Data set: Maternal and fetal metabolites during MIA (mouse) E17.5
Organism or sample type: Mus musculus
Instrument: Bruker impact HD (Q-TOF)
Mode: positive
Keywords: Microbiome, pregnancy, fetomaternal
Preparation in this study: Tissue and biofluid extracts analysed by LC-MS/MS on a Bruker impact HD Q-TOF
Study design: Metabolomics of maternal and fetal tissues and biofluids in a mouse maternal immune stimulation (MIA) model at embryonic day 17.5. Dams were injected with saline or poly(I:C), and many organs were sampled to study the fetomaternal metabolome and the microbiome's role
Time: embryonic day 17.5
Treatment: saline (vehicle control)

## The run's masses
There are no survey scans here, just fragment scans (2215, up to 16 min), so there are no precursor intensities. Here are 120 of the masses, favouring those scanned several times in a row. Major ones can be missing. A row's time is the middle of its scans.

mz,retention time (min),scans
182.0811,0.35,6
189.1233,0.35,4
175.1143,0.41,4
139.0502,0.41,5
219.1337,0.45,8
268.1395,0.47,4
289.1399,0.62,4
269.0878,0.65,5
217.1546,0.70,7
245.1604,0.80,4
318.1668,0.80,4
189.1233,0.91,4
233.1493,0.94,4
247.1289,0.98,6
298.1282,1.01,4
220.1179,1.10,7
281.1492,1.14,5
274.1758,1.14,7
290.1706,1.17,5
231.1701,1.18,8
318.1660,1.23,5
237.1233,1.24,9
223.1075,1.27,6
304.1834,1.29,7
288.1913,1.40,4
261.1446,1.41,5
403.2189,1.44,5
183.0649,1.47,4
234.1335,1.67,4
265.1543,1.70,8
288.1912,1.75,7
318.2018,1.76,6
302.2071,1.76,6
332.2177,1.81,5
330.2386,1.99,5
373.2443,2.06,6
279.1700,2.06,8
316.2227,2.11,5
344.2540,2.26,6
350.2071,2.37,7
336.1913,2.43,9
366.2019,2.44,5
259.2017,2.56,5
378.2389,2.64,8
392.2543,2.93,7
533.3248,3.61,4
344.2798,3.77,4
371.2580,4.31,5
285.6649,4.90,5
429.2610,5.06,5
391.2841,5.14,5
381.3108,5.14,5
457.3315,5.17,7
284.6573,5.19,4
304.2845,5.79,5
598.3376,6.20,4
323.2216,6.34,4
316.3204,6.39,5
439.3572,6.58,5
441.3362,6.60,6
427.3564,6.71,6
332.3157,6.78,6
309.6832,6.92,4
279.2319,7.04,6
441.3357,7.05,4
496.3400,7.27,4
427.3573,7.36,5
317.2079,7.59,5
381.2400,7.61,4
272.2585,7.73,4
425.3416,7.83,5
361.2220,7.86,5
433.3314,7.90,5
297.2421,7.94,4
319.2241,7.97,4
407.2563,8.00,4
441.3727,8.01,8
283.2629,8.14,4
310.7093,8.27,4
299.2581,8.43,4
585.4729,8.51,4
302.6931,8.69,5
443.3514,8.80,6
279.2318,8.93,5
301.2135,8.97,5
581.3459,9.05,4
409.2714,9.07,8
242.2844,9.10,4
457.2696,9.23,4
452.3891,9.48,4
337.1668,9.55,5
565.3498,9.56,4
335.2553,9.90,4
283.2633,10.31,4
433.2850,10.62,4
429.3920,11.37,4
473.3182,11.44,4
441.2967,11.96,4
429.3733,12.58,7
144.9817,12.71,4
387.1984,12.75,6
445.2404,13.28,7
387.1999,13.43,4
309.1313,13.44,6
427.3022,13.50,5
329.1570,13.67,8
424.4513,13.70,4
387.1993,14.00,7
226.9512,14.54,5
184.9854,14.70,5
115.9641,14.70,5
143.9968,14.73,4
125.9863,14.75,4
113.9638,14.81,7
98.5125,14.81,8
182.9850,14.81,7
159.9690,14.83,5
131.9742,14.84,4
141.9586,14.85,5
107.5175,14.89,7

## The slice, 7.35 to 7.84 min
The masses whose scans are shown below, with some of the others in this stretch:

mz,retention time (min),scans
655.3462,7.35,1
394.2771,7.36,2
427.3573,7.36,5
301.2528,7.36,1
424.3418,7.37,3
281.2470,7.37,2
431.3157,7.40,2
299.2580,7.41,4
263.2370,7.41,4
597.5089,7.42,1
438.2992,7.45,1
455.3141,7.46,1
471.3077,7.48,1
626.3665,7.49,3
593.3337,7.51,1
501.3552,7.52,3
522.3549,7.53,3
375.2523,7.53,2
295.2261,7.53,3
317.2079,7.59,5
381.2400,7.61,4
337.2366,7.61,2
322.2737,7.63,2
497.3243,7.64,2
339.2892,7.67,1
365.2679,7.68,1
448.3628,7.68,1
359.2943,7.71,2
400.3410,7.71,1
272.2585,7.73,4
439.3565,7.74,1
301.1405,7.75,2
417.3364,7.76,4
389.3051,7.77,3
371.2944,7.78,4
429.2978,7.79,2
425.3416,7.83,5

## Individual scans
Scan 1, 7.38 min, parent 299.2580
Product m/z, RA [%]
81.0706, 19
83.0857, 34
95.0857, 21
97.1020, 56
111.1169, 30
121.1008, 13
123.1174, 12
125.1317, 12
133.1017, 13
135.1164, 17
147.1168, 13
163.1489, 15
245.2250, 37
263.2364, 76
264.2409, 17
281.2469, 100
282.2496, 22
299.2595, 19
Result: Ion formula C18H35O3+; adduct and structure open. (p = 1.00).
Peak formulas, by exact mass:
- 81.0706 = C6H9+
- 83.0857 = C6H11+
- 95.0857 = C7H11+
- 97.1020 = C7H13+
- 111.1169 = C8H15+
- 121.1008 = C9H13+
- 123.1174 = C9H15+
- 125.1317 = C9H17+
- 133.1017 = C10H13+
- 135.1164 = C10H15+
- 147.1168 = C11H15+
- 163.1489 = C12H19+
- 263.2364 = C18H31O+ (2 H2O lost)
- 281.2469 = C18H33O2+ (H2O lost)
- 299.2595 = C18H35O3+ (precursor)

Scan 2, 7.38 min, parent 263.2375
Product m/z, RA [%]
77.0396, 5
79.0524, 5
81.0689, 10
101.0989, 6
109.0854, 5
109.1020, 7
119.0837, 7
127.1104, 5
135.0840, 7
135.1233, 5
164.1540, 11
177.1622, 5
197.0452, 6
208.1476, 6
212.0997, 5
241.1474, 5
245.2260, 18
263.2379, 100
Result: Ion formula probably C18H31O+.

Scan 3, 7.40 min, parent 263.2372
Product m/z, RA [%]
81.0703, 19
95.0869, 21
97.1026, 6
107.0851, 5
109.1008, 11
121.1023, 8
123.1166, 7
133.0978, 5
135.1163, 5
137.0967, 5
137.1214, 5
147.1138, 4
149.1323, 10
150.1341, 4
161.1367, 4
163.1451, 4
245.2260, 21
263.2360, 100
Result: Ion formula C18H31O+; adduct and structure open.

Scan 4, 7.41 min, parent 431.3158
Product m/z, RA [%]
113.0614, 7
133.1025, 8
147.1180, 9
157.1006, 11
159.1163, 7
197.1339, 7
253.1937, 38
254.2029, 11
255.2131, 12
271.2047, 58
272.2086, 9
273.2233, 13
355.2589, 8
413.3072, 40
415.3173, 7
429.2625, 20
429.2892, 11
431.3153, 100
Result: Ion formula C27H43O4+; adduct and structure open. A better scan would help confirm this.

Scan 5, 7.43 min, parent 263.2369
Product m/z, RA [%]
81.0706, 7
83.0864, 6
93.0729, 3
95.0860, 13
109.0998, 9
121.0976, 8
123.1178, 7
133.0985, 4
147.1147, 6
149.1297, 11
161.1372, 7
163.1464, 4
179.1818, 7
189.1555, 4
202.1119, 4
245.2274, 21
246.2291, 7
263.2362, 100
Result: Ion formula C18H31O+; adduct and structure open. A better scan would help confirm this.

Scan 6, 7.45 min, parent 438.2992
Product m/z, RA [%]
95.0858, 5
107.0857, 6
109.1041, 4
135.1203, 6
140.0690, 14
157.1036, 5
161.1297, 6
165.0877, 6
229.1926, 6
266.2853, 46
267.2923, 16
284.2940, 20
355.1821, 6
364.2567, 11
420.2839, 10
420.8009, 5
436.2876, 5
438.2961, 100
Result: Ion formula C21H45NO6P+; adduct and structure open. A better scan would help confirm this.

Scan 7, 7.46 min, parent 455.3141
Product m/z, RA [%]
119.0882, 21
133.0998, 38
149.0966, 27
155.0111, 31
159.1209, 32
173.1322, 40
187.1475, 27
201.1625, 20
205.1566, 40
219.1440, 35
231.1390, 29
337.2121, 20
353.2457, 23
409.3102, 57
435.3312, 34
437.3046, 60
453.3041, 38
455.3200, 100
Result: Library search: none. No formula scored well. Losses from the precursor: H2O to 437.3046, CH2O2 to 409.3102. Low-mass fragments fit 173.1322 C13H17+, 149.0966 C10H13O+.

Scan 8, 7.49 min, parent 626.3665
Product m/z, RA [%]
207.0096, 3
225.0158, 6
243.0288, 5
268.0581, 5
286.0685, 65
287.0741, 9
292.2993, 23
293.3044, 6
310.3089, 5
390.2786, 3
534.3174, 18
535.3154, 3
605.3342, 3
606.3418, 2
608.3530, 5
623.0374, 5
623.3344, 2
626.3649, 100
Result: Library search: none. Candidate ion formulas, none certain: C34H53NNaO8+, score 0.16.

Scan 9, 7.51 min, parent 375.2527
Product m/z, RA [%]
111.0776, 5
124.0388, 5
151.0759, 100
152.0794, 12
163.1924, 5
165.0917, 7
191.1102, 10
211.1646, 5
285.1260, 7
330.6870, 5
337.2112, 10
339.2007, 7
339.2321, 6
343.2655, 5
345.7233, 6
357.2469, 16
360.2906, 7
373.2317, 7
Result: Ion C23H35O4+, likely [M+H]+ of C23H34O4; structure open. (p = 0.79).
Peak formulas, by exact mass:
- 151.0759 = C9H11O2+
- 165.0917 = C10H13O2+
- 339.2321 = C23H31O2+ (2 H2O lost)

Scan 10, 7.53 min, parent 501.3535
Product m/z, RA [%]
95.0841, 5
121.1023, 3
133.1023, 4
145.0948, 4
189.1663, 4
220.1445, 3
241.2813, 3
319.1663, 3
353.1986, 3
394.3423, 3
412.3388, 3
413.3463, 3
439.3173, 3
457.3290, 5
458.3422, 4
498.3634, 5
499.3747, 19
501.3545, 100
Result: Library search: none. No formula scored well.

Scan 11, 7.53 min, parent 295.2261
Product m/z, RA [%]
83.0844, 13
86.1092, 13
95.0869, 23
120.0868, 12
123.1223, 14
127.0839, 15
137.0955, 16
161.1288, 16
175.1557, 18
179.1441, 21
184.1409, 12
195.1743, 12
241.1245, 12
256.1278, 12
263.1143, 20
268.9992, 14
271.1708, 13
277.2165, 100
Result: Ion C18H31O3+, likely [M+H]+ of C18H30O3; structure open.

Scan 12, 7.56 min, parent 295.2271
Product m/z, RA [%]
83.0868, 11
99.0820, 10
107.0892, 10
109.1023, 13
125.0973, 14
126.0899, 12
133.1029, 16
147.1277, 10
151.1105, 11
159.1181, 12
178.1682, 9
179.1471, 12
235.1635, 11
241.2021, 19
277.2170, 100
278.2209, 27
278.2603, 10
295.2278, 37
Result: Ion formula C18H31O3+; adduct and structure open.

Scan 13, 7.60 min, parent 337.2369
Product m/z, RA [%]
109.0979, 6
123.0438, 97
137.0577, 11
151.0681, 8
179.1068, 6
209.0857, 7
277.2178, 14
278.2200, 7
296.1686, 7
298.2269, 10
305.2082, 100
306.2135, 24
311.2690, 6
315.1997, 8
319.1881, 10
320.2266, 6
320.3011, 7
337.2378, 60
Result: Ion formula probably C20H33O4+.

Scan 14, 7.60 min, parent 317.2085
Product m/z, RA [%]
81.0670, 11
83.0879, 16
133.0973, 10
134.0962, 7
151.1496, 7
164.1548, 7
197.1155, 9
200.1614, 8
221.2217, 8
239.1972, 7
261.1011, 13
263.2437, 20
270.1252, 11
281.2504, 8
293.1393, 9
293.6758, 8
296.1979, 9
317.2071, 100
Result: Comes out with scan 11, and together they fit one molecule, C18H30O3, as [M+H]+ there and [M+Na]+ here. That would make the ion C18H30NaO3+.

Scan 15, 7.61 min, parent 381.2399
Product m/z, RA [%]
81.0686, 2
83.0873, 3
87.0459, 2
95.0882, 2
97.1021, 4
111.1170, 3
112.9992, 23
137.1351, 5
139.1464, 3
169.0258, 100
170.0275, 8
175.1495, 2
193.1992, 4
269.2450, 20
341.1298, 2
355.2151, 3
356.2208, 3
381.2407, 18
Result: Ion C18H38O6P+, likely [M+H]+ of C18H37O6P; structure open. A better scan would help confirm this. (p = 0.74).
Peak formulas, by exact mass:
- 112.9992 = CH6O4P+
- 169.0258 = C4H10O5P+
- 381.2407 = C18H38O6P+ (precursor)
Structure candidates, most likely first:
- 0.15 C=CCOCC(COCCCCCCCCCCC)OCP(=O)(O)O as [M+H]+
- 0.04 Tri(butoxyethyl)phosphate, CCCCOCCOP(=O)(OCCOCCCC)OCCOCCCC as [M+H-H2O]+
- 0.03 3-[hydroxy(methoxy)phosphoryl]oxypropyl tetradecanoate, CCCCCCCCCCCCCC(=O)OCCCOP(=O)(O)OC as [M+H]+
- 0.78 something else

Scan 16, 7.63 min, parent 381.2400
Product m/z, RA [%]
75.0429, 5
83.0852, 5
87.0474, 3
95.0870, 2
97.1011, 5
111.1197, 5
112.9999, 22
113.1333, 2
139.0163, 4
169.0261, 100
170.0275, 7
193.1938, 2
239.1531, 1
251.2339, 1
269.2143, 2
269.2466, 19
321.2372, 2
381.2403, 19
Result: Ion C18H38O6P+, likely [M+H]+ of C18H37O6P; structure open. A better scan would help confirm this. (p = 0.74).
Peak formulas, by exact mass:
- 83.0852 = C6H11+
- 97.1011 = C7H13+
- 112.9999 = CH6O4P+
- 169.0261 = C4H10O5P+
- 269.2466 = C17H33O2+
- 381.2403 = C18H38O6P+ (precursor)
Structure candidates, most likely first:
- 0.15 C=CCOCC(COCCCCCCCCCCC)OCP(=O)(O)O as [M+H]+
- 0.04 Tri(butoxyethyl)phosphate, CCCCOCCOP(=O)(OCCOCCCC)OCCOCCCC as [M+H-H2O]+
- 0.03 3-[hydroxy(methoxy)phosphoryl]oxypropyl tetradecanoate, CCCCCCCCCCCCCC(=O)OCCCOP(=O)(O)OC as [M+H]+
- 0.78 something else

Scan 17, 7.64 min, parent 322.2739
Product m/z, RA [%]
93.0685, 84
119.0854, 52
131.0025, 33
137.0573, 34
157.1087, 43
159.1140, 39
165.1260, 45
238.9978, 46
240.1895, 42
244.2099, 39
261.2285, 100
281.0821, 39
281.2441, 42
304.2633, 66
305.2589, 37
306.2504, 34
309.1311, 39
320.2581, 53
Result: Ion formula C20H36NO2+; adduct and structure open.

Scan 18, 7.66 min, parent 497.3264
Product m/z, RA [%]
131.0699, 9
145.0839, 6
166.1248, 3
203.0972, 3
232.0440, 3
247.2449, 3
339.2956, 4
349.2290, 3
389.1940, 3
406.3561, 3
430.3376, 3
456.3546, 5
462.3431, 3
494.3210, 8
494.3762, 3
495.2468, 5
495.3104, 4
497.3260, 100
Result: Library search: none. No formula scored well.

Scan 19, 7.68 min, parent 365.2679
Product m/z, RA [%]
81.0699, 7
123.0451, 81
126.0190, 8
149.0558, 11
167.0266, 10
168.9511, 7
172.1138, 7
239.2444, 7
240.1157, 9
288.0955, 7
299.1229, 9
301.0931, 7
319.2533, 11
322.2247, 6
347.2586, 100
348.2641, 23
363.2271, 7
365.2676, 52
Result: Ion C22H37O4+, likely [M+H]+ of C22H36O4; structure open.

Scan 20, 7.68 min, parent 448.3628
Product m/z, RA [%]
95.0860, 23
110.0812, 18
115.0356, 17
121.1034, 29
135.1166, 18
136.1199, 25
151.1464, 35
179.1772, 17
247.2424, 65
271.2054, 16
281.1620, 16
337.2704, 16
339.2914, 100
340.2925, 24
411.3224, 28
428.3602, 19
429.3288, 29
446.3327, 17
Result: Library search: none. No formula scored well. Low-mass fragments fit 135.1166 C10H15+, 95.0860 C7H11+.

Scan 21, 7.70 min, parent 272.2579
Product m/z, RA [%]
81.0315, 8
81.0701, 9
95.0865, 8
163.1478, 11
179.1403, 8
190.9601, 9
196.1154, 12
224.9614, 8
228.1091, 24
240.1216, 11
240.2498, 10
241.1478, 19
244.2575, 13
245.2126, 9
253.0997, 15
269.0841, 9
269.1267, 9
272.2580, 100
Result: Ion formula probably C16H34NO2+. Much of the strong signal is not assigned to this ion.

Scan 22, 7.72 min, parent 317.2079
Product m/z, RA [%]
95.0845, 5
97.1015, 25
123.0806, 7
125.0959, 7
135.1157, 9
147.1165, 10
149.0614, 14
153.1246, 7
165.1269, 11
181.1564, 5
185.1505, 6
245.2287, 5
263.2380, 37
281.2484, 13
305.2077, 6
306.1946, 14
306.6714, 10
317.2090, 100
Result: Comes out with scan 11, and together they fit one molecule, C18H30O3, as [M+H]+ there and [M+Na]+ here. So this ion is probably C18H30NaO3+.

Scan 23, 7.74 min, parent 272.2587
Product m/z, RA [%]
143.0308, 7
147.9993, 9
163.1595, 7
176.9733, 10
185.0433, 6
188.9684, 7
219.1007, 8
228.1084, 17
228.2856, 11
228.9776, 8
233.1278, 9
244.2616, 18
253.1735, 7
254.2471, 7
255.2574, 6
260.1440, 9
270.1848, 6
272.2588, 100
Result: Ion formula probably C16H34NO2+.

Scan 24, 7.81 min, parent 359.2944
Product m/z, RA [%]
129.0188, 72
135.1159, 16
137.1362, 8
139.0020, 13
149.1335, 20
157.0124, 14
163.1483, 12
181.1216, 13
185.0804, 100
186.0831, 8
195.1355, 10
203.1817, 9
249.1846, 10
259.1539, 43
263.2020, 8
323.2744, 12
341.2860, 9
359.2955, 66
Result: Ion formula C24H39O2+; adduct and structure open. A better scan would help confirm this. Much of the strong signal is not assigned to this ion.

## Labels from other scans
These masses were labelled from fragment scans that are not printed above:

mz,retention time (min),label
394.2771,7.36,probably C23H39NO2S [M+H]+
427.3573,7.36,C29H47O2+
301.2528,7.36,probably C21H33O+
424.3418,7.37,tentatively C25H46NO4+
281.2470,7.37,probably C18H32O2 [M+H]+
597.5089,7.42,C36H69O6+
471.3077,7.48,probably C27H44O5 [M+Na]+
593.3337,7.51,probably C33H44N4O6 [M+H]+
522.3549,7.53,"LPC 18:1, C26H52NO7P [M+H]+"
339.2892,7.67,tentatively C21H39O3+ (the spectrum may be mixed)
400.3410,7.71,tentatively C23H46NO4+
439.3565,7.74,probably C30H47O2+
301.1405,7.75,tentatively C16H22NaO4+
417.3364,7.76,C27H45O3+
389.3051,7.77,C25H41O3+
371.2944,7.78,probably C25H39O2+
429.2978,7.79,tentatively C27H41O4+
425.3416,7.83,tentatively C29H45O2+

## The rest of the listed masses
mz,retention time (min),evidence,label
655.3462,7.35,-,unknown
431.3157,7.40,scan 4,probably C27H43O4+
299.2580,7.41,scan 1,C18H35O3+
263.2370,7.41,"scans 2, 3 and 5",tentatively C18H31O+
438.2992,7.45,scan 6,probably C21H45NO6P+
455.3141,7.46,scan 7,unknown
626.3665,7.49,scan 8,unknown
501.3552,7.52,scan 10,unknown
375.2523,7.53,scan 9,probably C23H34O4 [M+H]+
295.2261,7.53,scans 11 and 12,probably C18H30O3 [M+H]+
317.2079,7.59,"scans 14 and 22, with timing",probably [M+Na]+ of the molecule that gives 295.2261 (C18H30O3)
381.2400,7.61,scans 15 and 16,probably C18H37O6P [M+H]+
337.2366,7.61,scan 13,tentatively C20H33O4+
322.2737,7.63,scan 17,probably C20H36NO2+
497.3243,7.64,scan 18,unknown
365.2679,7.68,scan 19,probably C22H36O4 [M+H]+
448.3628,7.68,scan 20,unknown
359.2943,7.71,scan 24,probably C24H39O2+ (the spectrum may be mixed)
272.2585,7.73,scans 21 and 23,tentatively C16H34NO2+ (the spectrum may be mixed)

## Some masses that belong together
- At 7.53 min, 2 masses probably come from one molecule, C18H30O3: 295.2261 [M+H]+ and 317.2079 [M+Na]+.